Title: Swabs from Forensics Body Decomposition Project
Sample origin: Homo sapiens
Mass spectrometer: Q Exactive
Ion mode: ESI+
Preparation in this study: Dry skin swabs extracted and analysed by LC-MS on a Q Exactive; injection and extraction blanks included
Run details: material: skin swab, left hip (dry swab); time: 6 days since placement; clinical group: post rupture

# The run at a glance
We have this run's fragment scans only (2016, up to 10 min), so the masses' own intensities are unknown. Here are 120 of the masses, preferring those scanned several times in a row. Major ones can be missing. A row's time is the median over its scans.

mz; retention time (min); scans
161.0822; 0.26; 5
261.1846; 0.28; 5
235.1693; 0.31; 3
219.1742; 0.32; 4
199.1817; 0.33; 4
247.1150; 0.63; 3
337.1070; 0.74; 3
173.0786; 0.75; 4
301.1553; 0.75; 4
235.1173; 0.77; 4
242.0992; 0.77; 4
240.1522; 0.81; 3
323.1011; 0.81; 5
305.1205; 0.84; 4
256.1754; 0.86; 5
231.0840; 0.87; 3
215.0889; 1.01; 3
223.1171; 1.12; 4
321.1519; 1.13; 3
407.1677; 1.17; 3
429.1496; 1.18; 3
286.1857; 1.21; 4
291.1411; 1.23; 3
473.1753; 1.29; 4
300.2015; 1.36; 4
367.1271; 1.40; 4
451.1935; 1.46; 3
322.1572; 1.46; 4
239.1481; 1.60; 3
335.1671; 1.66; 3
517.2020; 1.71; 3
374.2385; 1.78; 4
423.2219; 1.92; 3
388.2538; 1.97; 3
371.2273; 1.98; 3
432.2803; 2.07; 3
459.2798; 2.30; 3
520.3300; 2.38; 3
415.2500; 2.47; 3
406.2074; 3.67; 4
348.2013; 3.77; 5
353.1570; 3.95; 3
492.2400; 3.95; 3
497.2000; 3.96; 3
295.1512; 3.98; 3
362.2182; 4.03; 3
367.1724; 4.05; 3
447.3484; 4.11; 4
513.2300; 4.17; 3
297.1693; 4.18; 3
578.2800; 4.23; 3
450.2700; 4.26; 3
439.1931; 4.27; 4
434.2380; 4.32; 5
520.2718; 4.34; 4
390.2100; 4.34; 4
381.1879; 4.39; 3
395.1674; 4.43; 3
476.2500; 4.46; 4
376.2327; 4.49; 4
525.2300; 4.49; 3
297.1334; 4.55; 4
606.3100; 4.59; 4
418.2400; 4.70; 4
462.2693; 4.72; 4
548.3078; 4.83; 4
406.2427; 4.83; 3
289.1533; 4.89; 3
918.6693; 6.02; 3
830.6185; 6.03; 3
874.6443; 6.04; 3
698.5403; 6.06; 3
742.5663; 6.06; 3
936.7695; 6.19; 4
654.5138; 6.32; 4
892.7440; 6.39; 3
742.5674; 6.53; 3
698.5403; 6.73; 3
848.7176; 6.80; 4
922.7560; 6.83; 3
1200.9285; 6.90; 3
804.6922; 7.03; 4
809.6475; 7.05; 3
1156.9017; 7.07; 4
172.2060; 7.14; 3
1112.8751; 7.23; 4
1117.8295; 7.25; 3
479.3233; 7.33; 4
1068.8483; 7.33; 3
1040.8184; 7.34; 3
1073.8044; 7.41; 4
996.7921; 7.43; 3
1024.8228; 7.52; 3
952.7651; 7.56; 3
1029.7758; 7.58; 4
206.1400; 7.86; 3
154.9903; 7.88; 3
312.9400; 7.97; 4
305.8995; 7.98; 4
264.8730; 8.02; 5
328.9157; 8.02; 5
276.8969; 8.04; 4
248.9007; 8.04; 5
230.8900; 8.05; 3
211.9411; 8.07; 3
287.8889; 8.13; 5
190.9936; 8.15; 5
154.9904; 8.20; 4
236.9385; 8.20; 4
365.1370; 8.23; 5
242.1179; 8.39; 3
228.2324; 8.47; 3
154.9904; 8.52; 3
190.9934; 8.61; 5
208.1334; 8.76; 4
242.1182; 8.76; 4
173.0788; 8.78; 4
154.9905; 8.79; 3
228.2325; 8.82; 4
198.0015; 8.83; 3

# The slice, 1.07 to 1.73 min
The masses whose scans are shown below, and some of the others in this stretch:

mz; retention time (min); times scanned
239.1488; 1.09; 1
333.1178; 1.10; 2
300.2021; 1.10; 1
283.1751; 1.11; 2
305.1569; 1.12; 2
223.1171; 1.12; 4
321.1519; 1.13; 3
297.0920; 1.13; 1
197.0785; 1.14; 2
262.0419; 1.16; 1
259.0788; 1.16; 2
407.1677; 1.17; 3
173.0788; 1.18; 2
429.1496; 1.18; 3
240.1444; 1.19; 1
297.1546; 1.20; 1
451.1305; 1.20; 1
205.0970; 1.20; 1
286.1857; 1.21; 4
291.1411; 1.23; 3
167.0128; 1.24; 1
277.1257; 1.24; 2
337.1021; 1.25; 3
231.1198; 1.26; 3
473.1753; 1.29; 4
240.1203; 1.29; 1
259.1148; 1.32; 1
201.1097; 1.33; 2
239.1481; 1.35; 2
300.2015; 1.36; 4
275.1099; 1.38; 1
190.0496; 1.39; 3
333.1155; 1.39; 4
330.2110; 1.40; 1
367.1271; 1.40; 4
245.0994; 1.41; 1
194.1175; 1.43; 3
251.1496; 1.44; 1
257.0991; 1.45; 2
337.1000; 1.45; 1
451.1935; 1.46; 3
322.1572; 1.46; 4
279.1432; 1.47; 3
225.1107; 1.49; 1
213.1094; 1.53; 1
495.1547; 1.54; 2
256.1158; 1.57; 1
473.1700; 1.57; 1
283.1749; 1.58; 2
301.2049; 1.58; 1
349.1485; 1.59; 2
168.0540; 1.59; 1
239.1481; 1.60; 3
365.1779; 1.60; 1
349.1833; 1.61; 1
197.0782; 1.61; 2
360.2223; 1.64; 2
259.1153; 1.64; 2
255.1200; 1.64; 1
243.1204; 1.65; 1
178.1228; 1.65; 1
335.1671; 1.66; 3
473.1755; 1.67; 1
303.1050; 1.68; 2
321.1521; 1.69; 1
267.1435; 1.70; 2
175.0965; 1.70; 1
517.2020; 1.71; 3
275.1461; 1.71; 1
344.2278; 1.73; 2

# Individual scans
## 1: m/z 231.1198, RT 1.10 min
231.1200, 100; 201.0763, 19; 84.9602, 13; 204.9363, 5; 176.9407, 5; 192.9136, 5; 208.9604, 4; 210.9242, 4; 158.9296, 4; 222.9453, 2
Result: Unknown.

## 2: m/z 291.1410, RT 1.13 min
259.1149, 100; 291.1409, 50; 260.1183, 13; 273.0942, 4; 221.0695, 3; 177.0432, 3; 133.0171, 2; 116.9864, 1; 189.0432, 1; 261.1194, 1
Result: Tentative composition C11H24NaO7+.
Peaks:
291.1409 C11H24NaO7+ (precursor)
259.1149 C10H20NaO6+ (loss of CH4O)

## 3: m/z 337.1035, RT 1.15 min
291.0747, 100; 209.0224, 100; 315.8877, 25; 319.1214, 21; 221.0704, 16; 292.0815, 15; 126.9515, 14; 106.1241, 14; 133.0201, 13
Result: Mass differences fit CH3NO to 292.0815. Tentative formulas, best first: C15H17N2O7+ 0.48.

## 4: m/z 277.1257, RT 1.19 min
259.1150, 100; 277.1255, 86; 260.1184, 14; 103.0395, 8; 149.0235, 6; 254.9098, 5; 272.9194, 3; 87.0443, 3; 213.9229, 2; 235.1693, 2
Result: Ion C10H22NaO7+, likely [M+Na]+ of C10H22O7; structure open.
Peaks:
277.1255 C10H22NaO7+ (precursor)
259.1150 C10H20NaO6+ (loss of H2O)
103.0395 C4H7O3+
Structure candidates for C10H22O7 [M+Na]+, most likely first:
Dipentaerythritol, OCC(CO)(CO)COCC(CO)(CO)CO, p=0.10
something else, p=0.90

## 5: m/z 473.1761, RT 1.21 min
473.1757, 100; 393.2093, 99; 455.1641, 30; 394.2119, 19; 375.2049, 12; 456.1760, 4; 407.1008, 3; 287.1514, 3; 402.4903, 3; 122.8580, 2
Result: Ion C16H35NaO12P+, likely [M+Na]+ of C16H35O12P; structure open. A better scan would help confirm this.
Peaks:
473.1757 C16H35NaO12P+ (precursor)
455.1641 C16H33NaO11P+ (loss of H2O)
393.2093 C16H34NaO9+ (loss of HPO3)
Structure candidates for C16H35O12P [M+Na]+, most likely first:
O=P(O)(O)OCCOCCOCCOCCOCCOCCOCCOCCO (in silico), p=0.14
something else, p=0.86

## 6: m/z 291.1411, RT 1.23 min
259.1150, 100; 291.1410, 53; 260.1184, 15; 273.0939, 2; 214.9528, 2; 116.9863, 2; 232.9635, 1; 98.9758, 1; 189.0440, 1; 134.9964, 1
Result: Tentative composition C11H24NaO7+.
Peaks:
291.1410 C11H24NaO7+ (precursor)
259.1150 C10H20NaO6+ (loss of CH4O)

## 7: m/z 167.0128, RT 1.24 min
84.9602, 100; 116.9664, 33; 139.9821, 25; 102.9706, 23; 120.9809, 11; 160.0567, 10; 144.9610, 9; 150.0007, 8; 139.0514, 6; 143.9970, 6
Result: Likely inorganic or metal-containing ion.

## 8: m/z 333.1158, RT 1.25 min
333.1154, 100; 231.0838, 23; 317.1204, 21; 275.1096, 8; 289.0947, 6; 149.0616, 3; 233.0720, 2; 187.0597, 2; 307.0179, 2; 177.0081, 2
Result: Ion C12H22NaO9+, likely [M+Na]+ of C12H22O9; structure open.
Peaks:
333.1154 C12H22NaO9+ (precursor)
275.1096 C10H20NaO7+ (loss of C2H2O2)
231.0838 C8H16NaO6+
187.0597 C8H11O5+

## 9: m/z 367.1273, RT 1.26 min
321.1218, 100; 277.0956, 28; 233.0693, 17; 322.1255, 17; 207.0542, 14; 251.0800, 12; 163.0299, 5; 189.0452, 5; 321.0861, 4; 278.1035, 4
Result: Mass differences fit CH2O2 to 321.1218. Tentative formulas, best first: C18H20N2NaO5+ 0.14.

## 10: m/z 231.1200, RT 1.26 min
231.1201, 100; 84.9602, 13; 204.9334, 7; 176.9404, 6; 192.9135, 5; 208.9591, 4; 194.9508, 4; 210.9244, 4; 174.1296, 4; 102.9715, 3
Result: Composition C9H20NaO5+; not identified further. Another ion of the same compound would help confirm this.

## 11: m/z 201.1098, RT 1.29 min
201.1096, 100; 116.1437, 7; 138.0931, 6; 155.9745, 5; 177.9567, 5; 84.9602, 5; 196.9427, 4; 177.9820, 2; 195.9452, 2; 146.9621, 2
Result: No annotation.

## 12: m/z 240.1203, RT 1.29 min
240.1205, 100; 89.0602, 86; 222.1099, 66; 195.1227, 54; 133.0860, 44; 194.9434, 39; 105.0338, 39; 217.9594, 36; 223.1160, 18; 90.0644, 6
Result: Ion C10H19NNaO4+, likely [M+Na]+ of C10H19NO4; structure open. Class: Carboxylic acids and derivatives. Another ion of the same compound would help confirm this.
Peaks:
240.1205 C10H19NNaO4+ (precursor)
222.1099 C10H17NNaO3+ (loss of H2O)
105.0338 C7H5O+
89.0602 C4H9O2+

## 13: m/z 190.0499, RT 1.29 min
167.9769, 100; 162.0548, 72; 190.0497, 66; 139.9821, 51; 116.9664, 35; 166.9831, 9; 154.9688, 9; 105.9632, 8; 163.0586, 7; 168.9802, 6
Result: Tentative composition C10H8NO3+. Much of the strong signal is not assigned to this ion.

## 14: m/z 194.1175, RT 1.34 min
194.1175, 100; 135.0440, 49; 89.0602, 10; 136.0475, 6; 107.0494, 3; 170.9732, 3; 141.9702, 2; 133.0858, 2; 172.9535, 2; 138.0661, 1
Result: Composition C11H16NO2+; not identified further.
Peaks:
194.1175 C11H16NO2+ (precursor)
135.0440 C8H7O2+ (loss of C3H9N)
107.0494 C7H7O+ (loss of C4H9NO)

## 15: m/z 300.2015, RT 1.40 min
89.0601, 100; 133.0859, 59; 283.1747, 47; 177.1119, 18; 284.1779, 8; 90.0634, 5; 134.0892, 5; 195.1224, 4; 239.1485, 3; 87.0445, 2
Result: C12H26O7, seen as [M+NH4]+; assigned to Hexaethylene glycol, OCCOCCOCCOCCOCCOCCO. Class: Organooxygen compounds.
Peaks:
283.1747 C12H27O7+ (loss of NH3)
89.0601 C4H9O2+ (piece *CCOCCO)
Structure candidates for C12H26O7 [M+NH4]+, most likely first:
Hexaethylene glycol, OCCOCCOCCOCCOCCOCCO, p=0.94
something else, p=0.06

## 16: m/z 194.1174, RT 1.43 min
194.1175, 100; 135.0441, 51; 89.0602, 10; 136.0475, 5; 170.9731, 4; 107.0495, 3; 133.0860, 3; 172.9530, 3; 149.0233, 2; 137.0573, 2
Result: Composition C11H16NO2+; not identified further.
Peaks:
194.1175 C11H16NO2+ (precursor)
135.0441 C8H7O2+ (loss of C3H9N)
107.0495 C7H7O+ (loss of C4H9NO)

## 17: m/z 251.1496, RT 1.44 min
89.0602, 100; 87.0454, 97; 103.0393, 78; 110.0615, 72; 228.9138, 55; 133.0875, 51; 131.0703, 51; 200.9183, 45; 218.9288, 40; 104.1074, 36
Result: Ion C11H23O6+, likely [M+H]+ of C11H22O6; structure open.
Peaks:
131.0703 C6H11O3+
103.0393 C4H7O3+
89.0602 C4H9O2+
87.0454 C4H7O2+

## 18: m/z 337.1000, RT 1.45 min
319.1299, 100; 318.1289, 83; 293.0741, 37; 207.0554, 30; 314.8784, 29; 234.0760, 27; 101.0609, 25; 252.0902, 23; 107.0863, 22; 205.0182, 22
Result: Small ions: 107.0863 C8H11+, 101.0609 C5H9O2+.

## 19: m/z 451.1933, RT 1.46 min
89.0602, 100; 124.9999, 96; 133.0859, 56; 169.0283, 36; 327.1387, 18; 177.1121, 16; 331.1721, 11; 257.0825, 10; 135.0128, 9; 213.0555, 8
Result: Ion C16H36O12P+, likely [M+H]+ of C16H35O12P; structure open. Class: Organic phosphoric acids and derivatives.
Peaks:
213.0555 C13H9O3+
124.9999 C2H6O4P+
89.0602 C4H9O2+
Structure candidates for C16H35O12P [M+H]+, most likely first:
O=P(O)(O)OCCOCCOCCOCCOCCOCCOCCOCCO (in silico), p=0.10
O=P(O)(OCCOCCOCCOCCO)OCCOCCOCCOCCO (in silico), p=0.06
something else, p=0.84

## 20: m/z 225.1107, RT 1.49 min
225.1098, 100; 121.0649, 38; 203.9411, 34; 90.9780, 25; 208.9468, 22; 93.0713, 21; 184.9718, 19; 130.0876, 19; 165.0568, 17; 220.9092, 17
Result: Tentative composition C10H18NaO4+. A better scan would help confirm this.

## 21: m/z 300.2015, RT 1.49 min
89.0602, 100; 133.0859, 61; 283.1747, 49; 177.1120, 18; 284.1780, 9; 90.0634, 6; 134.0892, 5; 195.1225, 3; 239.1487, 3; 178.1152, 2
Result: C12H26O7, seen as [M+NH4]+; assigned to Hexaethylene glycol, OCCOCCOCCOCCOCCOCCO. Class: Organooxygen compounds.
Peaks:
283.1747 C12H27O7+ (loss of NH3)
89.0602 C4H9O2+ (piece *CCOCCO)
Structure candidates for C12H26O7 [M+NH4]+, most likely first:
Hexaethylene glycol, OCCOCCOCCOCCOCCOCCO, p=0.94
something else, p=0.06

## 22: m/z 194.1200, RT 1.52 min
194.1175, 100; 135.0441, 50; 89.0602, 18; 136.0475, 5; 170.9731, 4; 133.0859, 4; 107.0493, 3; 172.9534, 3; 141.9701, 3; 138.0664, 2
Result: Composition C11H16NO2+; not identified further.
Peaks:
194.1175 C11H16NO2+ (precursor)
135.0441 C8H7O2+ (loss of C3H9N)
107.0493 C7H7O+ (loss of C4H9NO)

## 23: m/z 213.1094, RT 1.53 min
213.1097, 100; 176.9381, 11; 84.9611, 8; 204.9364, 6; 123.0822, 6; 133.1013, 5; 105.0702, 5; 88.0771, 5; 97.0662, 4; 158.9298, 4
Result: No confident match or formula.

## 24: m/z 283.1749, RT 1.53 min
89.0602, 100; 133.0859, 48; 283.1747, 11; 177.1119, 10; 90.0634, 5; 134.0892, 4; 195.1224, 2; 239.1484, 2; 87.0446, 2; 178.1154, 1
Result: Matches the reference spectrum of Hexaethylene glycol. Formula C12H26O7, ion [M+H]+, structure OCCOCCOCCOCCOCCOCCO.
Peaks:
283.1747 C12H27O7+ (precursor)
239.1484 C10H23O6+ (loss of C2H4O)
195.1224 C8H19O5+ (piece *OCCOCCOCCOCCO)
89.0602 C4H9O2+ (piece *CCOCCO)
87.0446 C4H7O2+

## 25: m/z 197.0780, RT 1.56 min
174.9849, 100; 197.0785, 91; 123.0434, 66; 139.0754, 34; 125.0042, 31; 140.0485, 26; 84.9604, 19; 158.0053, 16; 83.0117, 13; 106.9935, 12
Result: Ion C8H14NaO4+, likely [M+Na]+ of C8H14O4; structure open.

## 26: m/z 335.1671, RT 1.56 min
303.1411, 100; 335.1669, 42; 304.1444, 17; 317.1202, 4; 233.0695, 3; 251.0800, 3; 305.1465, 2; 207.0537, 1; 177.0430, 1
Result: Tentative composition C13H28NaO8+. Another ion of the same compound would help confirm this.
Peaks:
335.1669 C13H28NaO8+ (precursor)
303.1411 C12H24NaO7+ (loss of CH4O)

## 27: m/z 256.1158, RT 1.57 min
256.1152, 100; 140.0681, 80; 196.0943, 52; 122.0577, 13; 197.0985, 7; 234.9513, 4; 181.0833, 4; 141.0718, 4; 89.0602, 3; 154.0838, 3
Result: Tentative composition C10H19NNaO5+.
Peaks:
256.1152 C10H19NNaO5+ (precursor)
196.0943 C8H15NNaO3+ (loss of C2H4O2)
181.0833 C8H14NaO3+ (loss of C2H5NO2)
140.0681 C5H11NNaO2+
122.0577 C5H9NNaO+

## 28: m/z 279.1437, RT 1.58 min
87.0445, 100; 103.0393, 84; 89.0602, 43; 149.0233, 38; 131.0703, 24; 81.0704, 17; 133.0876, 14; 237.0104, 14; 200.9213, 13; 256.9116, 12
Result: Ion C12H23O7+, likely [M+H]+ of C12H22O7; structure open.
Peaks:
149.0233 C8H5O3+
131.0703 C6H11O3+
103.0393 C4H7O3+
89.0602 C4H9O2+
87.0445 C4H7O2+
81.0704 C6H9+
Structure candidates for C12H22O7 [M+H]+, most likely first:
1,4,7,10,13,16-hexaoxacyclooctadecan-2-one, O=C1COCCOCCOCCOCCOCCO1, p=0.28
something else, p=0.72

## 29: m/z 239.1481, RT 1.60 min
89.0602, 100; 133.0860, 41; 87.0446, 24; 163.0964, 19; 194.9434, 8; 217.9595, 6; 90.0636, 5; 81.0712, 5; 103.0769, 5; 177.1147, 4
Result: Composition C10H23O6+; not identified further. Possibly formed in the source.
Peaks:
163.0964 C7H15O4+ (loss of C3H8O2)
103.0769 C5H11O2+
89.0602 C4H9O2+
87.0446 C4H7O2+
81.0712 C6H9+

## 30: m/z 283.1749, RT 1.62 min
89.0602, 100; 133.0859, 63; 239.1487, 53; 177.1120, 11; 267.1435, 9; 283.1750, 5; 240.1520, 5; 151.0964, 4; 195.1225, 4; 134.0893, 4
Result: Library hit: Hexaethylene glycol; C12H26O7; [M+H]+; OCCOCCOCCOCCOCCOCCO. Compound class: Organooxygen compounds.
Peaks:
283.1750 C12H27O7+ (precursor)
239.1487 C10H23O6+ (loss of C2H4O)
195.1225 C8H19O5+ (piece *OCCOCCOCCOCCO)
151.0964 C6H15O4+ (piece *OCCOCCOCCO)
89.0602 C4H9O2+ (piece *CCOCCO)

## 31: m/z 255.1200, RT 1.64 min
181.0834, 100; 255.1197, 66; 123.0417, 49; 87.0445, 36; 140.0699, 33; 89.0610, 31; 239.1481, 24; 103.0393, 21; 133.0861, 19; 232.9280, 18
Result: Small ions: 103.0393 C4H7O3+, 89.0610 C4H9O2+, 87.0445 C4H7O2+.

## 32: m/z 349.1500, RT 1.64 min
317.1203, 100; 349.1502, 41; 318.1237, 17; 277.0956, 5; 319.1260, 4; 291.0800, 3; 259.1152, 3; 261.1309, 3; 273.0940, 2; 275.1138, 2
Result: Ion C13H26NaO9+, likely [M+Na]+ of C13H26O9; structure open.
Peaks:
349.1502 C13H26NaO9+ (precursor)
317.1203 C12H22NaO8+ (loss of CH4O)

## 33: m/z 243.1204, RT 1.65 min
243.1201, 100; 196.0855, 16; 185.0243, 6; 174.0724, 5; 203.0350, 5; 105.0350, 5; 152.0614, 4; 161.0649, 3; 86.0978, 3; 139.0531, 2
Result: Unassigned.

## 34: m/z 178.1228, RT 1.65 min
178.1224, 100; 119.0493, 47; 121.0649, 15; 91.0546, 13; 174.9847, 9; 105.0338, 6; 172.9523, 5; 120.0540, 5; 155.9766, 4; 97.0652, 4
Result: Composition C11H16NO+; not identified further.
Peaks:
178.1224 C11H16NO+ (precursor)
121.0649 C8H9O+ (loss of C3H7N)
119.0493 C8H7O+ (loss of C3H9N)
105.0338 C7H5O+ (loss of C4H11N)
97.0652 C6H9O+ (loss of C5H7N)
91.0546 C7H7+ (loss of C4H9NO)

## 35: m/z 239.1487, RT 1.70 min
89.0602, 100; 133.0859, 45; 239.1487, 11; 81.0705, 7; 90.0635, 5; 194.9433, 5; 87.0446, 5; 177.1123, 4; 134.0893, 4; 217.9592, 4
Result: Composition C10H23O6+; not identified further. Class: Organooxygen compounds. Possibly formed in the source.
Peaks:
239.1487 C10H23O6+ (precursor)
89.0602 C4H9O2+
87.0446 C4H7O2+
81.0705 C6H9+

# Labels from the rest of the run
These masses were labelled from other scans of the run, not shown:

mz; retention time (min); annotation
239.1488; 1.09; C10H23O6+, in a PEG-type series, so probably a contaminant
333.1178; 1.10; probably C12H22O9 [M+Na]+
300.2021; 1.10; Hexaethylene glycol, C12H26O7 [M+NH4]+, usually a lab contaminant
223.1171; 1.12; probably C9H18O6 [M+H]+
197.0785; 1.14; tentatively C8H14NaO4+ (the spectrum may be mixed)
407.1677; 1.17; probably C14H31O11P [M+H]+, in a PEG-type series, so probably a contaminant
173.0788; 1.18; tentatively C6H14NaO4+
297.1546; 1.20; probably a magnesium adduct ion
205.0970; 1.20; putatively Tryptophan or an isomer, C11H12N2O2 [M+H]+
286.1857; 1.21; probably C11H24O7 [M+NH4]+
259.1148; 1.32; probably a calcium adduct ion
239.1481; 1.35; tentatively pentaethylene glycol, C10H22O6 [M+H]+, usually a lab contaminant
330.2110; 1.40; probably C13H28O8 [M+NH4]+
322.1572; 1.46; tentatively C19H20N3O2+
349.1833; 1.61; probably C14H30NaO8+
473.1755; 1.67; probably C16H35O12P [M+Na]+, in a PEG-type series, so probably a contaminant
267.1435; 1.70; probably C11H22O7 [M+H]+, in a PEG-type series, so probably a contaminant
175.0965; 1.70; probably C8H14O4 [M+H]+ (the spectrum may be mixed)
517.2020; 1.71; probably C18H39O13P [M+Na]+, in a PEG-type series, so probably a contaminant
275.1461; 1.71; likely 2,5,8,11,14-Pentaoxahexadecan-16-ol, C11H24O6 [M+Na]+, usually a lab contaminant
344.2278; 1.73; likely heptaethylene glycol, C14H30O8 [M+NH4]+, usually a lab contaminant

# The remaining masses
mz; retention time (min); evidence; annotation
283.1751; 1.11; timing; probably [M+H]+ of the molecule that gives 300.2021 (Hexaethylene glycol), usually a lab contaminant
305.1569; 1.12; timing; probably [M+Na]+ of the molecule that gives 300.2021 (Hexaethylene glycol), usually a lab contaminant
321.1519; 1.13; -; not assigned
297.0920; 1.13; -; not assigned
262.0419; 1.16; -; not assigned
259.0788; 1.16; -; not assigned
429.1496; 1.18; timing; probably [M+Na]+ of the molecule that gives 407.1677 (C14H31O11P), in a PEG-type series, so probably a contaminant
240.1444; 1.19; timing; probably [M+NH4]+ of the molecule that gives 223.1171 (C9H18O6)
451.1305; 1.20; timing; probably [M+2Na-H]+ of the molecule that gives 407.1677 (C14H31O11P), in a PEG-type series, so probably a contaminant
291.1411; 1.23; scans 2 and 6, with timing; probably [M+Na]+ of the molecule that gives 286.1857 (C11H24O7)
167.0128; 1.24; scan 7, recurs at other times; probably an inorganic or metal-containing ion (perhaps background, or a peak's tail)
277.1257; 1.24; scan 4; probably C10H22O7 [M+Na]+
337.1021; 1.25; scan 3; not assigned
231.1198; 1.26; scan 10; probably C9H20NaO5+
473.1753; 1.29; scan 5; probably C16H35O12P [M+Na]+
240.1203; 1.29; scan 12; probably C10H19NO4 [M+Na]+
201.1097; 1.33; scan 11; not assigned
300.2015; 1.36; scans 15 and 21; Hexaethylene glycol, C12H26O7 [M+NH4]+, usually a lab contaminant
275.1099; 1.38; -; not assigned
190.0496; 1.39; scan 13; tentatively C10H8NO3+ (the spectrum may be mixed)
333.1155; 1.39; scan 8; probably C12H22O9 [M+Na]+
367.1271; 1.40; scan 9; not assigned
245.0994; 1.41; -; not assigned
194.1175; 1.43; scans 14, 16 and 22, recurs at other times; C11H16NO2+ (perhaps background, or a peak's tail)
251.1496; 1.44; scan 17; probably C11H22O6 [M+H]+
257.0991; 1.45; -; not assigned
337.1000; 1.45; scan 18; not assigned
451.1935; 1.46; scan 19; probably C16H35O12P [M+H]+, in a PEG-type series, so probably a contaminant
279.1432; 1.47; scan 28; probably C12H22O7 [M+H]+
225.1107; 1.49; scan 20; tentatively C10H18NaO4+
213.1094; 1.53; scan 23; not assigned
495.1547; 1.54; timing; probably [M+2Na-H]+ of the molecule that gives 451.1935 (C16H35O12P), in a PEG-type series, so probably a contaminant
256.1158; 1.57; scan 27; tentatively C10H19NNaO5+
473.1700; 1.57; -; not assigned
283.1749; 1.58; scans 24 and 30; putatively Hexaethylene glycol, C12H26O7 [M+H]+, usually a lab contaminant
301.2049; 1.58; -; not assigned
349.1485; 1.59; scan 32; probably C13H26O9 [M+Na]+
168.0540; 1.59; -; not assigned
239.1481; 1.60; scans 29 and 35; C10H23O6+, in a PEG-type series, so probably a contaminant
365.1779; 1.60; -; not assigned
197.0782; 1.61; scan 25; probably C8H14O4 [M+Na]+
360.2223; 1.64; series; probably an ethoxylated polymer, in a series with steps of C2H4O
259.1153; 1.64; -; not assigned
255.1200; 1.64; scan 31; not assigned
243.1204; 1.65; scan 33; not assigned
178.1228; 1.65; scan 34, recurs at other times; C11H16NO+ (perhaps background, or a peak's tail)
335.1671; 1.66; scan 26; tentatively C13H28NaO8+
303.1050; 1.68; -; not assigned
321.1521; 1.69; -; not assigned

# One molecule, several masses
- At 1.10 min, 3 masses probably come from one molecule, Hexaethylene glycol (C12H26O7), usually a lab contaminant: 300.2021 [M+NH4]+, 283.1751 [M+H]+ and 305.1569 [M+Na]+.
- At 1.12 min, 2 masses probably come from one molecule, C9H18O6: 223.1171 [M+H]+ and 240.1444 [M+NH4]+.
- At 1.17 min, 3 masses probably come from one molecule, C14H31O11P, in a PEG-type series, so probably a contaminant: 407.1677 [M+H]+, 429.1496 [M+Na]+ and 451.1305 [M+2Na-H]+.
- At 1.21 min, 2 masses probably come from one molecule, C11H24O7: 286.1857 [M+NH4]+ and 291.1411 [M+Na]+.
- At 1.46 min, 2 masses probably come from one molecule, C16H35O12P, in a PEG-type series, so probably a contaminant: 451.1935 [M+H]+ and 495.1547 [M+2Na-H]+.